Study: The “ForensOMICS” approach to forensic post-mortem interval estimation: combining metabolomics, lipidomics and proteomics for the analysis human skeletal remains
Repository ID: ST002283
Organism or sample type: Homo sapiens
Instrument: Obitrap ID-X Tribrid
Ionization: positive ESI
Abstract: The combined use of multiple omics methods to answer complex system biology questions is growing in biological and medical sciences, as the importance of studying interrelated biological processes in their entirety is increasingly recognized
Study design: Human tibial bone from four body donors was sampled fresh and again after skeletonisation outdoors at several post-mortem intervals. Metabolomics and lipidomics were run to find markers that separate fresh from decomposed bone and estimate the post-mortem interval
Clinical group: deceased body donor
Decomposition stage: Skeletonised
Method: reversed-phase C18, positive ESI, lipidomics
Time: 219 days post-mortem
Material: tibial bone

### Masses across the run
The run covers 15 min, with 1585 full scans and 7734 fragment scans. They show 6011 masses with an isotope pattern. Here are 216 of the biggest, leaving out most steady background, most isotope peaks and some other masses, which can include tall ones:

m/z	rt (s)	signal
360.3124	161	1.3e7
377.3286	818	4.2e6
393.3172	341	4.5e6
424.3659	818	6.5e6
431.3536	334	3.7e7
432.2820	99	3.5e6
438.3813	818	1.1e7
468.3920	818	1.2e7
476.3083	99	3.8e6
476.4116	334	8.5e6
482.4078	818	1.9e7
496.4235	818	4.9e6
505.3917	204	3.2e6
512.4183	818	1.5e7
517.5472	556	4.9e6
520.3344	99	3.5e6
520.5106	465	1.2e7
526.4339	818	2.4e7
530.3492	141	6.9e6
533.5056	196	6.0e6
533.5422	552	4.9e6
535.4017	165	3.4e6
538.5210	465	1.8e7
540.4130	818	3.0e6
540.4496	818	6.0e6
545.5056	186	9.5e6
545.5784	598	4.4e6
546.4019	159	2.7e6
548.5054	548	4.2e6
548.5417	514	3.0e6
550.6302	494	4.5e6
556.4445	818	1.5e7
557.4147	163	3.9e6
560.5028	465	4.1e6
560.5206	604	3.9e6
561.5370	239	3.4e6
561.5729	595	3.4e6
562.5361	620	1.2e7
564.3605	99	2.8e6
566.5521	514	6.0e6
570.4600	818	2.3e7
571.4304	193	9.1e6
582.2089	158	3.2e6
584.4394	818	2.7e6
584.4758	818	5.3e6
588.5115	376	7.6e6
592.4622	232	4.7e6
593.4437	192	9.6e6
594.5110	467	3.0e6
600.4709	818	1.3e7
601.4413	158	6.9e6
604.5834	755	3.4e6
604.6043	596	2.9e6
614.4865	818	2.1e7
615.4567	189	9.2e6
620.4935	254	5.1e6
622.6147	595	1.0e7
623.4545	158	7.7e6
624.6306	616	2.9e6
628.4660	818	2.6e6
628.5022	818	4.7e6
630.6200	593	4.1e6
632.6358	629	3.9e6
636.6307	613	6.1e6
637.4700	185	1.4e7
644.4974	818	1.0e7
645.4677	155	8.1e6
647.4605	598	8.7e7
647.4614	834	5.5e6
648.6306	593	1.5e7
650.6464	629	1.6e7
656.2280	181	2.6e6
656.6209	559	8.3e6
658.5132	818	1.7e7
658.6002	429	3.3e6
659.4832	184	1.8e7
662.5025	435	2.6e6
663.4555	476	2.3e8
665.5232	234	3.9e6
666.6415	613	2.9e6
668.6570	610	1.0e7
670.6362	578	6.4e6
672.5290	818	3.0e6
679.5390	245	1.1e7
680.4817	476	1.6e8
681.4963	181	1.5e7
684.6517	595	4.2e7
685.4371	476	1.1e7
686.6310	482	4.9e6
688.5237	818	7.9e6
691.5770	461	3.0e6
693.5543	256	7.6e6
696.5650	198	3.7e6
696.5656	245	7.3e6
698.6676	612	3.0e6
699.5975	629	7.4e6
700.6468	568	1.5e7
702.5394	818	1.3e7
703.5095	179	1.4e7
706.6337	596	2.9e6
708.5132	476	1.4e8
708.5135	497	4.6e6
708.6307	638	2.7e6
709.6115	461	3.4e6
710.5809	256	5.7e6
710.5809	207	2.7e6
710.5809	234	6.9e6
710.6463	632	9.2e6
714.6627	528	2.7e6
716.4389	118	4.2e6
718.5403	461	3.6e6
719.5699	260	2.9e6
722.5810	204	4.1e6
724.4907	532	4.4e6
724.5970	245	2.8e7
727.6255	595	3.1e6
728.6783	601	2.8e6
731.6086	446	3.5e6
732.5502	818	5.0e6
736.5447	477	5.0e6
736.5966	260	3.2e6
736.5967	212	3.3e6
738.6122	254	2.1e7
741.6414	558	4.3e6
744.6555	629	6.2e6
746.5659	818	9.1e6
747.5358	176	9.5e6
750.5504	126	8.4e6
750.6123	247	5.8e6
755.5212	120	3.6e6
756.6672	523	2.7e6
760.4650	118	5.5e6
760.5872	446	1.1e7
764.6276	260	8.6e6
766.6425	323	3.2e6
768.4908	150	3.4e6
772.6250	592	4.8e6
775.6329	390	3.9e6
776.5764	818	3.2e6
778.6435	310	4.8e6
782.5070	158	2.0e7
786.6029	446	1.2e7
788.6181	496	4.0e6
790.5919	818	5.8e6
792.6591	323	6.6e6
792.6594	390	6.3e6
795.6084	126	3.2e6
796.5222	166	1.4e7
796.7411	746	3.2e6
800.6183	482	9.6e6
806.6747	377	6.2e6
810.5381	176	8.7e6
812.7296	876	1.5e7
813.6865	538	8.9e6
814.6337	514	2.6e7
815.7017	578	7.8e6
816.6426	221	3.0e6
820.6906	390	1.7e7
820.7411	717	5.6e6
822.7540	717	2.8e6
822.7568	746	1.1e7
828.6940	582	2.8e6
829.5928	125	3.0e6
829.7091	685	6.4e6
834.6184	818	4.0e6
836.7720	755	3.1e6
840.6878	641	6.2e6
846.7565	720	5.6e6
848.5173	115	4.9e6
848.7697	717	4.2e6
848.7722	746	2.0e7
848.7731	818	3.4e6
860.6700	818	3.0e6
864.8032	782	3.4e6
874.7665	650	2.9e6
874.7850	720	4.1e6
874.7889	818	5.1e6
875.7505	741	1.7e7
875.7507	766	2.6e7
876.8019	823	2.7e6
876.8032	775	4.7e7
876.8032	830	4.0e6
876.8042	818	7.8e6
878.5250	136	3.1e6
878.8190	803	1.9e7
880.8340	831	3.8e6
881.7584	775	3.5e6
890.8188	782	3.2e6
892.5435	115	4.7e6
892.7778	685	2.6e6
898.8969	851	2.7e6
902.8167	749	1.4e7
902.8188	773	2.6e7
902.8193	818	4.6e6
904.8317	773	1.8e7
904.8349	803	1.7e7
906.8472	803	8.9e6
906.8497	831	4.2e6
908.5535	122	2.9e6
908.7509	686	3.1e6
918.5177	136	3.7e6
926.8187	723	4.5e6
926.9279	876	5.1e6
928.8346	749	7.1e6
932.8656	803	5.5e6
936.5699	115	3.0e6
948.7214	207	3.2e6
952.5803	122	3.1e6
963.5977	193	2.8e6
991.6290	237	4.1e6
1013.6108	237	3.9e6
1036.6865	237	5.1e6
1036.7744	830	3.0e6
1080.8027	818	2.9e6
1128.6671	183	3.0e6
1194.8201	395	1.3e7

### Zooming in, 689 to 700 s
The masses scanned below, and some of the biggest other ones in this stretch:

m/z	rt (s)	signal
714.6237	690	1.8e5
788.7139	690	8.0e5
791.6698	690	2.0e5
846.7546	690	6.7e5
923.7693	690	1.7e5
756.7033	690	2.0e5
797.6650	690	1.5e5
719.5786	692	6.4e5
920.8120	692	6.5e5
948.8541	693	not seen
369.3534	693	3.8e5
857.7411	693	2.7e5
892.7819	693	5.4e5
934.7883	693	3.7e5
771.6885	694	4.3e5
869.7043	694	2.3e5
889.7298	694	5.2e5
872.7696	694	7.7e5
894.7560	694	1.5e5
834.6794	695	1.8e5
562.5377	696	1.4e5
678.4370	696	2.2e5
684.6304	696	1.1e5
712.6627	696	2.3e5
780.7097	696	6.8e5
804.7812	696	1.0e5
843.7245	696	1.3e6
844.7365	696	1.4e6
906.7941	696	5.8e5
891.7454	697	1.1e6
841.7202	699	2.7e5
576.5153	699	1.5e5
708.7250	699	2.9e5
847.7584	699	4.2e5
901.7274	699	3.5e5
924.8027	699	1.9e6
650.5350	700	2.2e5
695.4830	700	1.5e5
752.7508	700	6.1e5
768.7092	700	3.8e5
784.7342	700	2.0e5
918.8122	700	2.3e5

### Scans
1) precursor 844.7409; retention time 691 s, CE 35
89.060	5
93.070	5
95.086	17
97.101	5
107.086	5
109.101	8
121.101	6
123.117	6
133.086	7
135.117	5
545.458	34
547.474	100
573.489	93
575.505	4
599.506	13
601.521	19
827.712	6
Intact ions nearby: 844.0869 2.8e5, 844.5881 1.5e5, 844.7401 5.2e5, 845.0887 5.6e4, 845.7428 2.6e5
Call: triacylglycerol; TG 50:4; C53H94O6; [M+NH4]+.
Peak formulas, by exact mass:
93.070: C7H9+
95.086: C7H11+
97.101: C7H13+
107.086: C8H11+
109.101: C8H13+
121.101: C9H13+
123.117: C9H15+
135.117: C10H15+
545.458: C35H61O4+
547.474: C35H63O4+
573.489: C37H65O4+
575.505: C37H67O4+
599.506: C39H67O4+
601.521: C39H69O4+
827.712: C53H95O6+

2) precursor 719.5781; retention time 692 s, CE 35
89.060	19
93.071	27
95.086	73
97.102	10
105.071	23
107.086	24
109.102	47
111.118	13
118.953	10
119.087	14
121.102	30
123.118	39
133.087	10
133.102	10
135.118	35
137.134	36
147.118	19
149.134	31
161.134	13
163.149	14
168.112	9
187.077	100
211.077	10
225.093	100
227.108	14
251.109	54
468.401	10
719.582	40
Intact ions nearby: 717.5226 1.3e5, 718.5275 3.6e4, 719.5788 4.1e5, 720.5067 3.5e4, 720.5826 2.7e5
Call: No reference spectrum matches. No confident formula. Low-mass fragments fit 105.071 C8H9+, 89.060 C4H9O2+.

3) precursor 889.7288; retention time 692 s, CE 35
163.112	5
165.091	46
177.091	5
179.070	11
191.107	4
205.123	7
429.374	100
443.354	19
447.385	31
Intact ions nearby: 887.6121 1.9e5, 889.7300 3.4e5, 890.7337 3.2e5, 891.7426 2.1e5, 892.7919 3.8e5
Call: Tentative composition C58H97O6+.
Peak formulas, by exact mass:
163.112: C11H15O+
165.091: C10H13O2+
177.091: C11H13O2+
179.070: C10H11O3+
191.107: C12H15O2+
205.123: C13H17O2+
429.374: C29H49O2+
443.354: C29H47O3+
447.385: C29H51O3+

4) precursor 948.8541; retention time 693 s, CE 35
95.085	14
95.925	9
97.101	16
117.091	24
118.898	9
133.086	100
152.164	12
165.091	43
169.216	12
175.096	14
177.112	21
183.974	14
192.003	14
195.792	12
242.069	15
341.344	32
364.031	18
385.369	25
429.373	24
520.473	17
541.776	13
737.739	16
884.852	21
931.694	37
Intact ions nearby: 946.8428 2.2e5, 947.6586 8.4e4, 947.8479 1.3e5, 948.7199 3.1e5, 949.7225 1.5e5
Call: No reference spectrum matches. No confident formula. Low-mass fragments fit 165.091 C10H13O2+, 117.091 C6H13O2+, 97.101 C7H13+, 95.085 C7H11+.

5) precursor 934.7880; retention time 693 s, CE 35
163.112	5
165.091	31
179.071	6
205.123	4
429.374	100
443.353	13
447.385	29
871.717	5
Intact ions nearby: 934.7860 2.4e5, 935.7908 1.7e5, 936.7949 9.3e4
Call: [M+NH4]+ of C60H100O6; a weak lead is Cc1c(C)c2c(c(C)c1O)CC(CC(=O)OC1Cc3c(C)c(O)c(C)c(C)c3OC1(C)CCCC(C)CCCC(C)CCCC(C)C)C(C)(CCCC(C)CCCC(C)CCCC(C)C)O2 or something close to it. Likely class: Prenol lipids.
Peak formulas, by exact mass:
163.112: C11H15O+
165.091: C10H13O2+
179.071: C10H11O3+
205.123: C13H17O2+
429.374: C29H49O2+
443.353: C29H47O3+
447.385: C29H51O3+
871.717: C58H95O5+
Ranked candidates for C60H100O6 [M+NH4]+:
Cc1c(C)c2c(c(C)c1O)CC(CC(=O)OC1Cc3c(C)c(O)c(C)c(C)c3OC1(C)CCCC(C)CCCC(C)CCCC(C)C)C(C)(CCCC(C)CCCC(C)CCCC(C)C)O2 (0.31)
something else (0.69)

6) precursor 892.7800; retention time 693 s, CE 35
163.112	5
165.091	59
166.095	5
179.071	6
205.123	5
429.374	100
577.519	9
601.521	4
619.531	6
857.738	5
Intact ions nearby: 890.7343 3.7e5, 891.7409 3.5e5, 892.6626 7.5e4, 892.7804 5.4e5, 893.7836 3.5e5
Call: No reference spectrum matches. No confident formula. Low-mass fragments fit 165.091 C10H13O2+, 163.112 C11H15O+.

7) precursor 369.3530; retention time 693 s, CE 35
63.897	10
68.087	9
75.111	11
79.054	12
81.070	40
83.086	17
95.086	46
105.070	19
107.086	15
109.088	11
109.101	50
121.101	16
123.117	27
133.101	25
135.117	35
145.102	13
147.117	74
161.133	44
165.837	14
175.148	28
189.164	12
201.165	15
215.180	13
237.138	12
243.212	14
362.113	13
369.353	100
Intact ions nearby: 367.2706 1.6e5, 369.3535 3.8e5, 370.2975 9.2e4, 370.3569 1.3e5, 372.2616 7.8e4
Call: Ion formula C27H45+; adduct and structure open. Likely class: Steroids and steroid derivatives.
Peak formulas, by exact mass:
79.054: C6H7+
81.070: C6H9+
83.086: C6H11+
95.086: C7H11+
105.070: C8H9+
107.086: C8H11+
109.101: C8H13+
121.101: C9H13+
123.117: C9H15+
135.117: C10H15+
145.102: C11H13+
147.117: C11H15+
161.133: C12H17+
175.148: C13H19+
189.164: C14H21+
201.165: C15H21+
215.180: C16H23+
243.212: C18H27+
369.353: C27H45+ precursor

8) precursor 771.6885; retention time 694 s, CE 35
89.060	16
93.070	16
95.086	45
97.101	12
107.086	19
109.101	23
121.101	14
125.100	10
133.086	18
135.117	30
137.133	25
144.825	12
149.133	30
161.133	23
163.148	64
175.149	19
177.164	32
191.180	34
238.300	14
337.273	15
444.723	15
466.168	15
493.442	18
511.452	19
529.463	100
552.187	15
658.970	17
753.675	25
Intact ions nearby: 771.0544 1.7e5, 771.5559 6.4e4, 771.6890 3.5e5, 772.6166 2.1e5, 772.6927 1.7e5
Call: Tentative composition C50H91O5+.
Peak formulas, by exact mass:
93.070: C7H9+
95.086: C7H11+
97.101: C7H13+
107.086: C8H11+
109.101: C8H13+
121.101: C9H13+
135.117: C10H15+
137.133: C10H17+
149.133: C11H17+
161.133: C12H17+
163.148: C12H19+
175.149: C13H19+
177.164: C13H21+
191.180: C14H23+
511.452: C35H59O2+
529.463: C35H61O3+
753.675: C50H89O4+

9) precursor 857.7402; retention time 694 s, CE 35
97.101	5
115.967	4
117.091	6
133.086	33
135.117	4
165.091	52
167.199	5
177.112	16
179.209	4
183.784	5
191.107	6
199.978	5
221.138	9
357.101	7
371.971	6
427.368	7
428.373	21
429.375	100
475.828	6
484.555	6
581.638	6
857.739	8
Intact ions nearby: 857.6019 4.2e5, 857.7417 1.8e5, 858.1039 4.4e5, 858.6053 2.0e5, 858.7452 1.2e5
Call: The ion at 429.375 would be the monomer if this is a proton-bound dimer. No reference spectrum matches. No confident formula. Low-mass fragments fit 165.091 C10H13O2+, 117.091 C6H13O2+. The spectrum may be mixed.

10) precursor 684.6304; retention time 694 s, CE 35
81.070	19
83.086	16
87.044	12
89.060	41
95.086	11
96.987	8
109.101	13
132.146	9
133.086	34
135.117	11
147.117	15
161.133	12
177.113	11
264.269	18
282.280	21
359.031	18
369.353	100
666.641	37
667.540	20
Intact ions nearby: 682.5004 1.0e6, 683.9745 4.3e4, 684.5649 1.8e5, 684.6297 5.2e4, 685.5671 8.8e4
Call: Ion formula C45H82NO3+; adduct and structure open.
Peak formulas, by exact mass:
81.070: C6H9+
83.086: C6H11+
87.044: C4H7O2+
95.086: C7H11+
109.101: C8H13+
135.117: C10H15+
147.117: C11H15+
161.133: C12H17+
264.269: C18H34N+
282.280: C18H36NO+
369.353: C27H45+

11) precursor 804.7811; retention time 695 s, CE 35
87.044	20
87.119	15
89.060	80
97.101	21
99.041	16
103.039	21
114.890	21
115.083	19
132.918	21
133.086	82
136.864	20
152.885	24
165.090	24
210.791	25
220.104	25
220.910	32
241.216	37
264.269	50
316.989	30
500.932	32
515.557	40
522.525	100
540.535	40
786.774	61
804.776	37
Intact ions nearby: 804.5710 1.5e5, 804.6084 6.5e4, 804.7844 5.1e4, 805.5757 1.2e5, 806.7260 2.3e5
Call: Tentative composition C52H102NO4+. This scan alone may not settle the call. The spectrum may be mixed.
Peak formulas, by exact mass:
87.044: C4H7O2+
97.101: C7H13+
103.039: C4H7O3+
165.090: C10H13O2+
241.216: C15H29O2+
264.269: C18H34N+
515.557: C37H71+
522.525: C34H68NO2+
540.535: C34H70NO3+
804.776: C52H102NO4+ precursor

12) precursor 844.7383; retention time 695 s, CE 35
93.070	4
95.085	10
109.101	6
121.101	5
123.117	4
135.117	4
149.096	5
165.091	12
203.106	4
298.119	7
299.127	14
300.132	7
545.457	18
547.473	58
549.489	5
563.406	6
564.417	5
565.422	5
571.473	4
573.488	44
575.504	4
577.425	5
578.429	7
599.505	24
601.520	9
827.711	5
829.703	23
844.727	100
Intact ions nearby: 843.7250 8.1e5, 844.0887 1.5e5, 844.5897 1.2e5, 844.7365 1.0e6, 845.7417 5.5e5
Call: triacylglycerol; TG 50:4; C53H94O6; [M+NH4]+.
Peak formulas, by exact mass:
93.070: C7H9+
95.085: C7H11+
109.101: C8H13+
121.101: C9H13+
123.117: C9H15+
135.117: C10H15+
149.096: C10H13O+
165.091: C10H13O2+
203.106: C13H15O2+
299.127: C18H19O4+
545.457: C35H61O4+
547.473: C35H63O4+
549.489: C35H65O4+
571.473: C37H63O4+
573.488: C37H65O4+
575.504: C37H67O4+
599.505: C39H67O4+
601.520: C39H69O4+
827.711: C53H95O6+

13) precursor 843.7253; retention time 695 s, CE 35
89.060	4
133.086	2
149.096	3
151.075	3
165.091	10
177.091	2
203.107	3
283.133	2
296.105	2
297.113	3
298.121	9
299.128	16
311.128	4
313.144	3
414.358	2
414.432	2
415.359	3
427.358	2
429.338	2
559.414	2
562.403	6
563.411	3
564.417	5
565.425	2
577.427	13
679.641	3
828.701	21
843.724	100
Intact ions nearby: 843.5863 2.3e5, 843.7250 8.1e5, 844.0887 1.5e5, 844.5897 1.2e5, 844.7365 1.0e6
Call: Tentative composition C53H96NO6+. The selected precursor is its M+1 isotope peak.

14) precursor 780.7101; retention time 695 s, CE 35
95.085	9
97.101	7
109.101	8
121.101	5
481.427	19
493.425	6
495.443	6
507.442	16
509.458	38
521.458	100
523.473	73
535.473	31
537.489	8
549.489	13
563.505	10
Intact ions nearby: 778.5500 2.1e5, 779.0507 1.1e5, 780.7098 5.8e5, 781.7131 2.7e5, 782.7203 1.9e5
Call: triacylglycerol; TG 45:1; C48H90O6; [M+NH4]+.
Peak formulas, by exact mass:
95.085: C7H11+
97.101: C7H13+
109.101: C8H13+
121.101: C9H13+
481.427: C30H57O4+
493.425: C31H57O4+
495.443: C31H59O4+
507.442: C32H59O4+
509.458: C32H61O4+
521.458: C33H61O4+
523.473: C33H63O4+
535.473: C34H63O4+
537.489: C34H65O4+
549.489: C35H65O4+
563.505: C36H67O4+

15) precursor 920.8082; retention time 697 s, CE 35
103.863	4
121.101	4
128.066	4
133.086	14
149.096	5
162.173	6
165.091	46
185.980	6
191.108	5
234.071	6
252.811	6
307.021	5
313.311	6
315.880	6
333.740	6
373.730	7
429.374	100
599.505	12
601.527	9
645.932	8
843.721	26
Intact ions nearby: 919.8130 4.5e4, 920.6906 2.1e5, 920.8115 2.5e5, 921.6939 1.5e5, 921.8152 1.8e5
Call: Tentative composition C60H106NO5+. Another ion of the same compound would help confirm this.
Peak formulas, by exact mass:
121.101: C9H13+
149.096: C10H13O+
165.091: C10H13O2+
191.108: C12H15O2+
313.311: C20H41O2+
429.374: C29H49O2+
599.505: C39H67O4+
843.721: C57H95O4+

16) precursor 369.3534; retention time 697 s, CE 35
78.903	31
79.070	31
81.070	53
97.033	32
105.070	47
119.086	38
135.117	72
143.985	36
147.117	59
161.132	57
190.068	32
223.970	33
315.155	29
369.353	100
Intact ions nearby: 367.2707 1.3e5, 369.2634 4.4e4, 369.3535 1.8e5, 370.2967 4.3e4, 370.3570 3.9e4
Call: [M+H-2H2O]+ of C27H48O2; a weak lead is 5-beta-cholestan-3-beta,6-beta-diol, CC(C)CCCC(C)C1CCC2C3CC(O)C4CC(O)CCC4(C)C3CCC12C or something close to it. Likely class: Steroids and steroid derivatives. This scan alone may not settle the call.
Peak formulas, by exact mass:
81.070: C6H9+
105.070: C8H9+
119.086: C9H11+
135.117: C10H15+
147.117: C11H15+
161.132: C12H17+
369.353: C27H45+ precursor

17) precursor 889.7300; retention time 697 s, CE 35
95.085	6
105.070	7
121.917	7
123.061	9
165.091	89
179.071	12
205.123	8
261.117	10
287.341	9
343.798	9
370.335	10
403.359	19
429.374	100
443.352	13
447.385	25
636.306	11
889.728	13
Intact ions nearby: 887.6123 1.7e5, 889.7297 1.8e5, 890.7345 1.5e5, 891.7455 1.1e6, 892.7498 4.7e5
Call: Tentative composition C58H97O6+.
Peak formulas, by exact mass:
95.085: C7H11+
105.070: C8H9+
165.091: C10H13O2+
179.071: C10H11O3+
205.123: C13H17O2+
429.374: C29H49O2+
443.352: C29H47O3+
447.385: C29H51O3+
889.728: C58H97O6+ precursor

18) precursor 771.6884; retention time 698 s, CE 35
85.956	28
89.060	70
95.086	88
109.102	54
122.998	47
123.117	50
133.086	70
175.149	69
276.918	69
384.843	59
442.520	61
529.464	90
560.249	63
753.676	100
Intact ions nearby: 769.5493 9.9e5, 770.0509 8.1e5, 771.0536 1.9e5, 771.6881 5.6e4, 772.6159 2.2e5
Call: C50H91O5+; most likely C50H92O6 as [M+H-H2O]+. No structure assigned. Likely class: Glycerolipids. The spectrum may be mixed.
Peak formulas, by exact mass:
95.086: C7H11+
109.102: C8H13+
123.117: C9H15+
175.149: C13H19+
529.464: C35H61O3+
753.676: C50H89O4+

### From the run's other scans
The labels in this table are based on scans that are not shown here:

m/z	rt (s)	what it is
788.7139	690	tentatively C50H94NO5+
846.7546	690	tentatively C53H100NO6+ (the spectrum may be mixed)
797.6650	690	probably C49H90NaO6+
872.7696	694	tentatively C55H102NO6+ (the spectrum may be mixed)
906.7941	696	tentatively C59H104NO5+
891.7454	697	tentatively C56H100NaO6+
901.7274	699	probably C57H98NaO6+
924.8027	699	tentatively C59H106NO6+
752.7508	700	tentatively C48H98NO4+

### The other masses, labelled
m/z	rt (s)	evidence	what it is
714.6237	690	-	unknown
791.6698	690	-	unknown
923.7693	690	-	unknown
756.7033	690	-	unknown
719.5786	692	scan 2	unknown
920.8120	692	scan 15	tentatively C60H106NO5+
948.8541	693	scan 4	unknown
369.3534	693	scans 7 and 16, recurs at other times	tentatively 5-beta-cholestan-3-beta,6-beta-diol or an isomer, C27H48O2 [M+H-2H2O]+ (perhaps background, or a peak's tail)
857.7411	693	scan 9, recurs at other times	unknown (perhaps background, or a peak's tail)
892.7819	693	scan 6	unknown
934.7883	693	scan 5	tentatively Cc1c(C)c2c(c(C)c1O)CC(CC(=O)OC1Cc3c(C)c(O)c(C)c(C)c3OC1(C)CCCC(C)CCCC(C)CCCC(C)C)C(C)(CCCC(C)CCCC(C)CCCC(C)C)O2 or an isomer, C60H100O6 [M+NH4]+
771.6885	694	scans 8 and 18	probably C50H92O6 [M+H-H2O]+ (the spectrum may be mixed)
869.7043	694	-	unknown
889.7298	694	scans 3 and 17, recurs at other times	tentatively C58H97O6+ (perhaps background, or a peak's tail)
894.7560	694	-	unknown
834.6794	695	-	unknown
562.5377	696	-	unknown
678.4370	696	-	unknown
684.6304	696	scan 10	C45H82NO3+
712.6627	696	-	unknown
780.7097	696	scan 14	TG 45:1, C48H90O6 [M+NH4]+
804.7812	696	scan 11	tentatively C52H102NO4+ (the spectrum may be mixed)
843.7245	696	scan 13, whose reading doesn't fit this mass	unknown
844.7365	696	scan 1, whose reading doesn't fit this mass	unknown
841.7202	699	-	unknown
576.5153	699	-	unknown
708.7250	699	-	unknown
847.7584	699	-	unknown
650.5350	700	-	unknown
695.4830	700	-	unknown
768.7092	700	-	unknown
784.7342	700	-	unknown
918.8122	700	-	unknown